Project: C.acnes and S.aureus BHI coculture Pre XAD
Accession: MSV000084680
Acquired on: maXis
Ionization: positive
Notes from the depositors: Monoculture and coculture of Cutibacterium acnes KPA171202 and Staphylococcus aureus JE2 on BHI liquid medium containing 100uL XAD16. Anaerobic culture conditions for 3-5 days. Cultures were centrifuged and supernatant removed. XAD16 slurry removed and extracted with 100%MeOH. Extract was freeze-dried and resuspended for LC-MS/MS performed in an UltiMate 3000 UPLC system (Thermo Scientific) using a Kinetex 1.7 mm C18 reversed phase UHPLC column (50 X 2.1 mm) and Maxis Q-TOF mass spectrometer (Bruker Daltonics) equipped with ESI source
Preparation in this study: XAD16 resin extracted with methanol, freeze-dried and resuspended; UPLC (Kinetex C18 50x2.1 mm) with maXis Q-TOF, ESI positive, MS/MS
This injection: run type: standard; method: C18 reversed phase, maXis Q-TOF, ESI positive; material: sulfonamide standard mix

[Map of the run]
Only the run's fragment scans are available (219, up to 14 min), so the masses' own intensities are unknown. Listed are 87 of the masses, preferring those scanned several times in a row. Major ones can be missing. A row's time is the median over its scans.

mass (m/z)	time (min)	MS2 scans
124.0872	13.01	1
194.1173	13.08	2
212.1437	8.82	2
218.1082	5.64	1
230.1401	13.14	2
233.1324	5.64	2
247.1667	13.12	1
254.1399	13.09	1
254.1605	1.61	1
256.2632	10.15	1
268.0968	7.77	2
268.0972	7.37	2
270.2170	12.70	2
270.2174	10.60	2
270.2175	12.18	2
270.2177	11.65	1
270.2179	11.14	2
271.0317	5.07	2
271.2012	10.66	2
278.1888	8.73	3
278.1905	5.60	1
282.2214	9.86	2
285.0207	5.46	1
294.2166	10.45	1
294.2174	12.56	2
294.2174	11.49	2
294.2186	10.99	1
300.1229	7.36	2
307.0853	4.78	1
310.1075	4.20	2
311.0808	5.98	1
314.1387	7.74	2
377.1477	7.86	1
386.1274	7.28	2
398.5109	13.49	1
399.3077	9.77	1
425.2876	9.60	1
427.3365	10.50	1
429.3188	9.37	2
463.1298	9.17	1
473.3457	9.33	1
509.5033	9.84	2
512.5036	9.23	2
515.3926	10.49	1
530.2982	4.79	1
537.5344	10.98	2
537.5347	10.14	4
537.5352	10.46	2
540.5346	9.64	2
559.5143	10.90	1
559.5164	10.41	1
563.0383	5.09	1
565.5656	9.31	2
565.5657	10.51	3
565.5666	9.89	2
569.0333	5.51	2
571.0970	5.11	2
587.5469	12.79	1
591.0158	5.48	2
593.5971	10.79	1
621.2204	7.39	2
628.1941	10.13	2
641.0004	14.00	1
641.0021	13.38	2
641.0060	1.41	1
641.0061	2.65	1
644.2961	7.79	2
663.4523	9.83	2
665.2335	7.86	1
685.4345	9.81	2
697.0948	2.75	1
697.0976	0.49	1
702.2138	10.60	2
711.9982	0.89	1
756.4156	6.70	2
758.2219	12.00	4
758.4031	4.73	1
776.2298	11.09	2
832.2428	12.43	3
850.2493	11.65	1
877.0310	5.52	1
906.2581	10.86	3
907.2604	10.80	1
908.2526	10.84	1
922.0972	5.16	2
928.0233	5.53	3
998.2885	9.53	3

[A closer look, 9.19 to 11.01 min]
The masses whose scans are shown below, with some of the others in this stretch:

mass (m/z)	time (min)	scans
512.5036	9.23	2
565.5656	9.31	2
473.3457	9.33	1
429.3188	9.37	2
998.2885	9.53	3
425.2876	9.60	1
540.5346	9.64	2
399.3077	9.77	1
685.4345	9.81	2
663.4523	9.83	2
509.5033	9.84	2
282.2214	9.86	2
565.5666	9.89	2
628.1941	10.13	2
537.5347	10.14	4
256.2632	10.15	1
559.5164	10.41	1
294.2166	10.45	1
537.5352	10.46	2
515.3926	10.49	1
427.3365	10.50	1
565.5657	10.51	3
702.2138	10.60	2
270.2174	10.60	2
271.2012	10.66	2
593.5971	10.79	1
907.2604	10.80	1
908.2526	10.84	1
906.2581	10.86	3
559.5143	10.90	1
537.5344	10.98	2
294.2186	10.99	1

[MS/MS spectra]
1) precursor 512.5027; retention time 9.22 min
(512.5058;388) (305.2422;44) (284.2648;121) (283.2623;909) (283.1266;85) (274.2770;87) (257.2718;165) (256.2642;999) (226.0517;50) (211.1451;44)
The ion is C32H66NO3+. This scan alone may not settle the call. Confidence 0.97.
Peak assignments:
- 256.2642 C16H34NO+
- 283.2623 C18H35O2+
- 512.5058 precursor
Ranked candidates for C32H65NO3 [M+H]+:
- 0.10 2-[dodecyl(2-hydroxyethyl)amino]ethyl hexadecanoate, CCCCCCCCCCCCCCCC(=O)OCCN(CCO)CCCCCCCCCCCC
- 0.90 none of these

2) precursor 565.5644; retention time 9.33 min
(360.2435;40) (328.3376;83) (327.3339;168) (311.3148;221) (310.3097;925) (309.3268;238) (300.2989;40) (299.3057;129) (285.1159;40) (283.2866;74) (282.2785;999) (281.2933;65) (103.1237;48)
Likely N-[2-(hexadecanoylamino)ethyl]octadecanamide, CCCCCCCCCCCCCCCCCC(=O)NCCNC(=O)CCCCCCCCCCCCCCC or a close isomer (C36H72N2O2, [M+H]+). Confidence 0.73.
Peak assignments:
- 103.1237 C5H15N2+
- 282.2785 C18H36NO+
- 299.3057 C18H39N2O+
- 309.3268 C20H41N2+
- 310.3097 C20H40NO+

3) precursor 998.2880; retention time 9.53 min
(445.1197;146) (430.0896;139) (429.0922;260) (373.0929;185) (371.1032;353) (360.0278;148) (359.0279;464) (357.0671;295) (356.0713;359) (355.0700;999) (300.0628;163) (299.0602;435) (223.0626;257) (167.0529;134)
Likely siloxane background ion. Confidence 0.95.

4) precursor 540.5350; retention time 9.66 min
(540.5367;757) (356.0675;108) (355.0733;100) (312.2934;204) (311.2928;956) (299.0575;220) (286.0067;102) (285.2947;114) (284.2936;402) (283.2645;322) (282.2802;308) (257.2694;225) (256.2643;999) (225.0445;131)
Best ion formula, uncertain: C34H70NO3+. This scan alone may not settle the call. Confidence 0.85.
Peak assignments:
- 256.2643 C16H34NO+
- 282.2802 C18H36NO+
- 283.2645 C18H35O2+
- 284.2936 C18H38NO+
- 311.2928 C20H39O2+
- 540.5367 precursor

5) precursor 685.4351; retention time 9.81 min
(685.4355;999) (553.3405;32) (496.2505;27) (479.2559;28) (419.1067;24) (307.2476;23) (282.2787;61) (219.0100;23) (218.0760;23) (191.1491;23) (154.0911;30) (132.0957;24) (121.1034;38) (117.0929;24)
The ion is C42H63NaO4P+. This ion alone may not settle the call.

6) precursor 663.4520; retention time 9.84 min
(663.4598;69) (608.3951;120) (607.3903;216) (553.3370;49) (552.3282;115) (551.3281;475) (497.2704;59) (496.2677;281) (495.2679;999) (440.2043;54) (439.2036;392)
C42H63O4P, seen as [M+H]+. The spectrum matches Tris(2,4-di-tert-butylphenyl)phosphate, CC(C)(C)c1ccc(OP(=O)(Oc2ccc(C(C)(C)C)cc2C(C)(C)C)Oc2ccc(C(C)(C)C)cc2C(C)(C)C)c(C(C)(C)C)c1 (MSI level 2). Belongs to Organic phosphoric acids and derivatives.
Peak assignments:
- 439.2036 C26H32O4P+
- 495.2679 C30H40O4P+
- 551.3281 C34H48O4P+
- 607.3903 C38H56O4P+ (loss of C4H8)
- 663.4598 precursor

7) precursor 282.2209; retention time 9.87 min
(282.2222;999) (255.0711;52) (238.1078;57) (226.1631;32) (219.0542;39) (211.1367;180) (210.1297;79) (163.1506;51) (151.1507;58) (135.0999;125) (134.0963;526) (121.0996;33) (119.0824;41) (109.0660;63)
Ion C20H28N+, likely [M+H]+ of C20H27N; structure open.

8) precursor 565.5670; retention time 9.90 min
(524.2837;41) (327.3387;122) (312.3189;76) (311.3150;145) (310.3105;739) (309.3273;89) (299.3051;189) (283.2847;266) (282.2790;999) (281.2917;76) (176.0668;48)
Likely N-[2-(hexadecanoylamino)ethyl]octadecanamide, CCCCCCCCCCCCCCCCCC(=O)NCCNC(=O)CCCCCCCCCCCCCCC or a close isomer (C36H72N2O2, [M+H]+). Confidence 0.72. Class: Fatty Acyls. This scan alone may not settle the call.
Peak assignments:
- 282.2790 C18H36NO+
- 299.3051 C18H39N2O+
- 309.3273 C20H41N2+
- 310.3105 C20H40NO+

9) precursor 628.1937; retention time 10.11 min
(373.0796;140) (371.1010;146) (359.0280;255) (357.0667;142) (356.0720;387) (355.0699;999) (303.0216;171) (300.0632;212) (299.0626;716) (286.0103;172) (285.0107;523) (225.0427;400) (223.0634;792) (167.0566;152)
Likely siloxane background ion. Confidence 0.95.

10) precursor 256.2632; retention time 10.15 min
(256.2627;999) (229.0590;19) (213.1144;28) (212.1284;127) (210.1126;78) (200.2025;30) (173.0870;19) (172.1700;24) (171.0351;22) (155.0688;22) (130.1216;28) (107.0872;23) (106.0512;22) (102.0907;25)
Best ion formula, uncertain: C16H34NO+.

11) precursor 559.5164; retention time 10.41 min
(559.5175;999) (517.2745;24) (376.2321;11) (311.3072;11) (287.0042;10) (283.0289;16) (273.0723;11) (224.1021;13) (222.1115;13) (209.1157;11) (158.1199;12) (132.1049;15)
The ion is C34H68N2NaO2+. This ion alone may not settle the call.

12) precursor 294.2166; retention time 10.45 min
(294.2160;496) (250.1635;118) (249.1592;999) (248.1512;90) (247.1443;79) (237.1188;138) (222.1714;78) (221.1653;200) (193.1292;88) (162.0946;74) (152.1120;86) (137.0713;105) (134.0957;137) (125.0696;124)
Best ion formula, uncertain: C16H28N3O2+. Confidence 0.66.
Peak assignments:
- 134.0957 C9H12N+
- 137.0713 C7H9N2O+
- 221.1653 C13H21N2O+ (loss of C3H7NO)
- 249.1592 C14H21N2O2+ (loss of C2H7N)
- 294.2160 precursor

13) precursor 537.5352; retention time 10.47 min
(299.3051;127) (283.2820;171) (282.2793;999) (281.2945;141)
[M+H]+ of C34H68N2O2; a weak lead is N-[2-(hexadecanoylamino)ethyl]hexadecanamide, CCCCCCCCCCCCCCCC(=O)NCCNC(=O)CCCCCCCCCCCCCCC or something close to it. Confidence 0.68.
Peak assignments:
- 281.2945 C18H37N2+
- 282.2793 C18H36NO+
- 299.3051 C18H39N2O+

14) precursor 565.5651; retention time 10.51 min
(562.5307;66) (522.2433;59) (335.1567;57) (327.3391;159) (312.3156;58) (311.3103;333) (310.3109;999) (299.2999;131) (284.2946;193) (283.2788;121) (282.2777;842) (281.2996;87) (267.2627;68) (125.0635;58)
Likely N-[2-(hexadecanoylamino)ethyl]octadecanamide, CCCCCCCCCCCCCCCCCC(=O)NCCNC(=O)CCCCCCCCCCCCCCC or a close isomer (C36H72N2O2, [M+H]+). Confidence 0.74. Class: Fatty Acyls. This scan alone may not settle the call.
Peak assignments:
- 282.2777 C18H36NO+
- 284.2946 C18H38NO+
- 310.3109 C20H40NO+

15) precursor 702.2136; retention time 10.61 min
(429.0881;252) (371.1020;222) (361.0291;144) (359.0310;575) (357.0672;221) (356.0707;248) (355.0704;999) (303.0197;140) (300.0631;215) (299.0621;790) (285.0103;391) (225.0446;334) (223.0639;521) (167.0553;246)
Likely siloxane background ion. Confidence 0.95.

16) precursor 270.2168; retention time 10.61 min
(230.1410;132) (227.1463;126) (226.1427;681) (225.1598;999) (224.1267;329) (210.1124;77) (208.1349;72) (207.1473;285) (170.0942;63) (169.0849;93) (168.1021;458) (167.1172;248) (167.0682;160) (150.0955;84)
Best ion formula, uncertain: C14H28N3O2+. This scan alone may not settle the call.

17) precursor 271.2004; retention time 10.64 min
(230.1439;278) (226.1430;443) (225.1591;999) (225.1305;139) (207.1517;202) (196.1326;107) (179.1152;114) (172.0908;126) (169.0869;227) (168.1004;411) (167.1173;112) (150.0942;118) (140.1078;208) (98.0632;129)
Precursor loses C2H7N to 226.1430, C2H6O to 225.1591. No formula scored well. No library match.

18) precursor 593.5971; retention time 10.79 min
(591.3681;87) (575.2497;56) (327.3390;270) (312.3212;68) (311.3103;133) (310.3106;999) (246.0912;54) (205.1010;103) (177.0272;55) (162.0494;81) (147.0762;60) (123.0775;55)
Small ions: 147.0762 C5H11N2O3+. Candidate ion formulas, none certain: C38H77N2O2+, score 0.26. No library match.

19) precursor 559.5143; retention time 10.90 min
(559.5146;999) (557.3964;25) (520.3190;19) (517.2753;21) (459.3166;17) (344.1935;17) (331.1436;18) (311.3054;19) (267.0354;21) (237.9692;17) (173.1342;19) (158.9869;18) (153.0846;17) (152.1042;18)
The ion is C34H68N2NaO2+. This ion alone may not settle the call.

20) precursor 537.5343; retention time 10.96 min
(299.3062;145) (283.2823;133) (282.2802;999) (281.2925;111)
[M+H]+ of C34H68N2O2; a weak lead is N-[2-(hexadecanoylamino)ethyl]hexadecanamide, CCCCCCCCCCCCCCCC(=O)NCCNC(=O)CCCCCCCCCCCCCCC or something close to it. Confidence 0.68. Class: Fatty Acyls.
Peak assignments:
- 282.2802 C18H36NO+
- 299.3062 C18H39N2O+

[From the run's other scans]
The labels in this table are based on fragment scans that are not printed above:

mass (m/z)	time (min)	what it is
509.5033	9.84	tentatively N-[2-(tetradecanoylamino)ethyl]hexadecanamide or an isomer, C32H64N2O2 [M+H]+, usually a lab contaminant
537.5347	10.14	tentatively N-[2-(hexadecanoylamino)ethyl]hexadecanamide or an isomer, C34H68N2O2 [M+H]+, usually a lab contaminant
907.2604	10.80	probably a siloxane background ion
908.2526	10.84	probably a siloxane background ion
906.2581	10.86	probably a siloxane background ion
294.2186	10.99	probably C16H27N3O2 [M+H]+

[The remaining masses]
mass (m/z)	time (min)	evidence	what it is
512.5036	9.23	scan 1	probably C32H66NO3+
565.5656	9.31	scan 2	likely N-[2-(hexadecanoylamino)ethyl]octadecanamide or an isomer, C36H72N2O2 [M+H]+, usually a lab contaminant
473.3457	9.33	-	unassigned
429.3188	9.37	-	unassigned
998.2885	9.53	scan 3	probably a siloxane background ion
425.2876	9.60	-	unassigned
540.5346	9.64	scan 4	tentatively C34H70NO3+
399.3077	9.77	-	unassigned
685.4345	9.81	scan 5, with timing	probably [M+Na]+ of the molecule that gives 663.4523 (putatively Tris(2,4-di-tert-butylphenyl)phosphate), usually a lab contaminant
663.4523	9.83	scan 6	putatively Tris(2,4-di-tert-butylphenyl)phosphate, C42H63O4P [M+H]+, usually a lab contaminant
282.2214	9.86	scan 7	probably C20H27N [M+H]+
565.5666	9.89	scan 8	likely N-[2-(hexadecanoylamino)ethyl]octadecanamide or an isomer, C36H72N2O2 [M+H]+, usually a lab contaminant
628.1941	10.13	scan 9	probably a siloxane background ion
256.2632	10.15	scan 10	tentatively C16H34NO+
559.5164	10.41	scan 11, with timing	probably [M+Na]+ of the molecule that gives 537.5352 (tentatively N-[2-(hexadecanoylamino)ethyl]hexadecanamide or an isomer), usually a lab contaminant
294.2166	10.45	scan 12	tentatively C16H28N3O2+
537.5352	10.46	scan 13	tentatively N-[2-(hexadecanoylamino)ethyl]hexadecanamide or an isomer, C34H68N2O2 [M+H]+, usually a lab contaminant
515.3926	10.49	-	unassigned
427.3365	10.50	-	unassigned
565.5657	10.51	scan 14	likely N-[2-(hexadecanoylamino)ethyl]octadecanamide or an isomer, C36H72N2O2 [M+H]+, usually a lab contaminant
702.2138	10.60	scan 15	probably a siloxane background ion
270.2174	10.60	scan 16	tentatively C14H28N3O2+
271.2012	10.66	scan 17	unassigned
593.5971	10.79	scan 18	unassigned
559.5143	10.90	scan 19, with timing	probably [M+Na]+ of the molecule that gives 537.5344 (tentatively N-[2-(hexadecanoylamino)ethyl]hexadecanamide or an isomer), usually a lab contaminant
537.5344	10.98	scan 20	tentatively N-[2-(hexadecanoylamino)ethyl]hexadecanamide or an isomer, C34H68N2O2 [M+H]+, usually a lab contaminant

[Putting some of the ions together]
- At 9.83 min, 2 masses probably come from one molecule, putatively Tris(2,4-di-tert-butylphenyl)phosphate (C42H63O4P), usually a lab contaminant: 663.4523 [M+H]+ and 685.4345 [M+Na]+.
- At 10.46 min, 2 masses probably come from one molecule, tentatively N-[2-(hexadecanoylamino)ethyl]hexadecanamide or an isomer (C34H68N2O2), usually a lab contaminant: 537.5352 [M+H]+ and 559.5164 [M+Na]+.
- At 10.98 min, 2 masses probably come from one molecule, tentatively N-[2-(hexadecanoylamino)ethyl]hexadecanamide or an isomer (C34H68N2O2), usually a lab contaminant: 537.5344 [M+H]+ and 559.5143 [M+Na]+.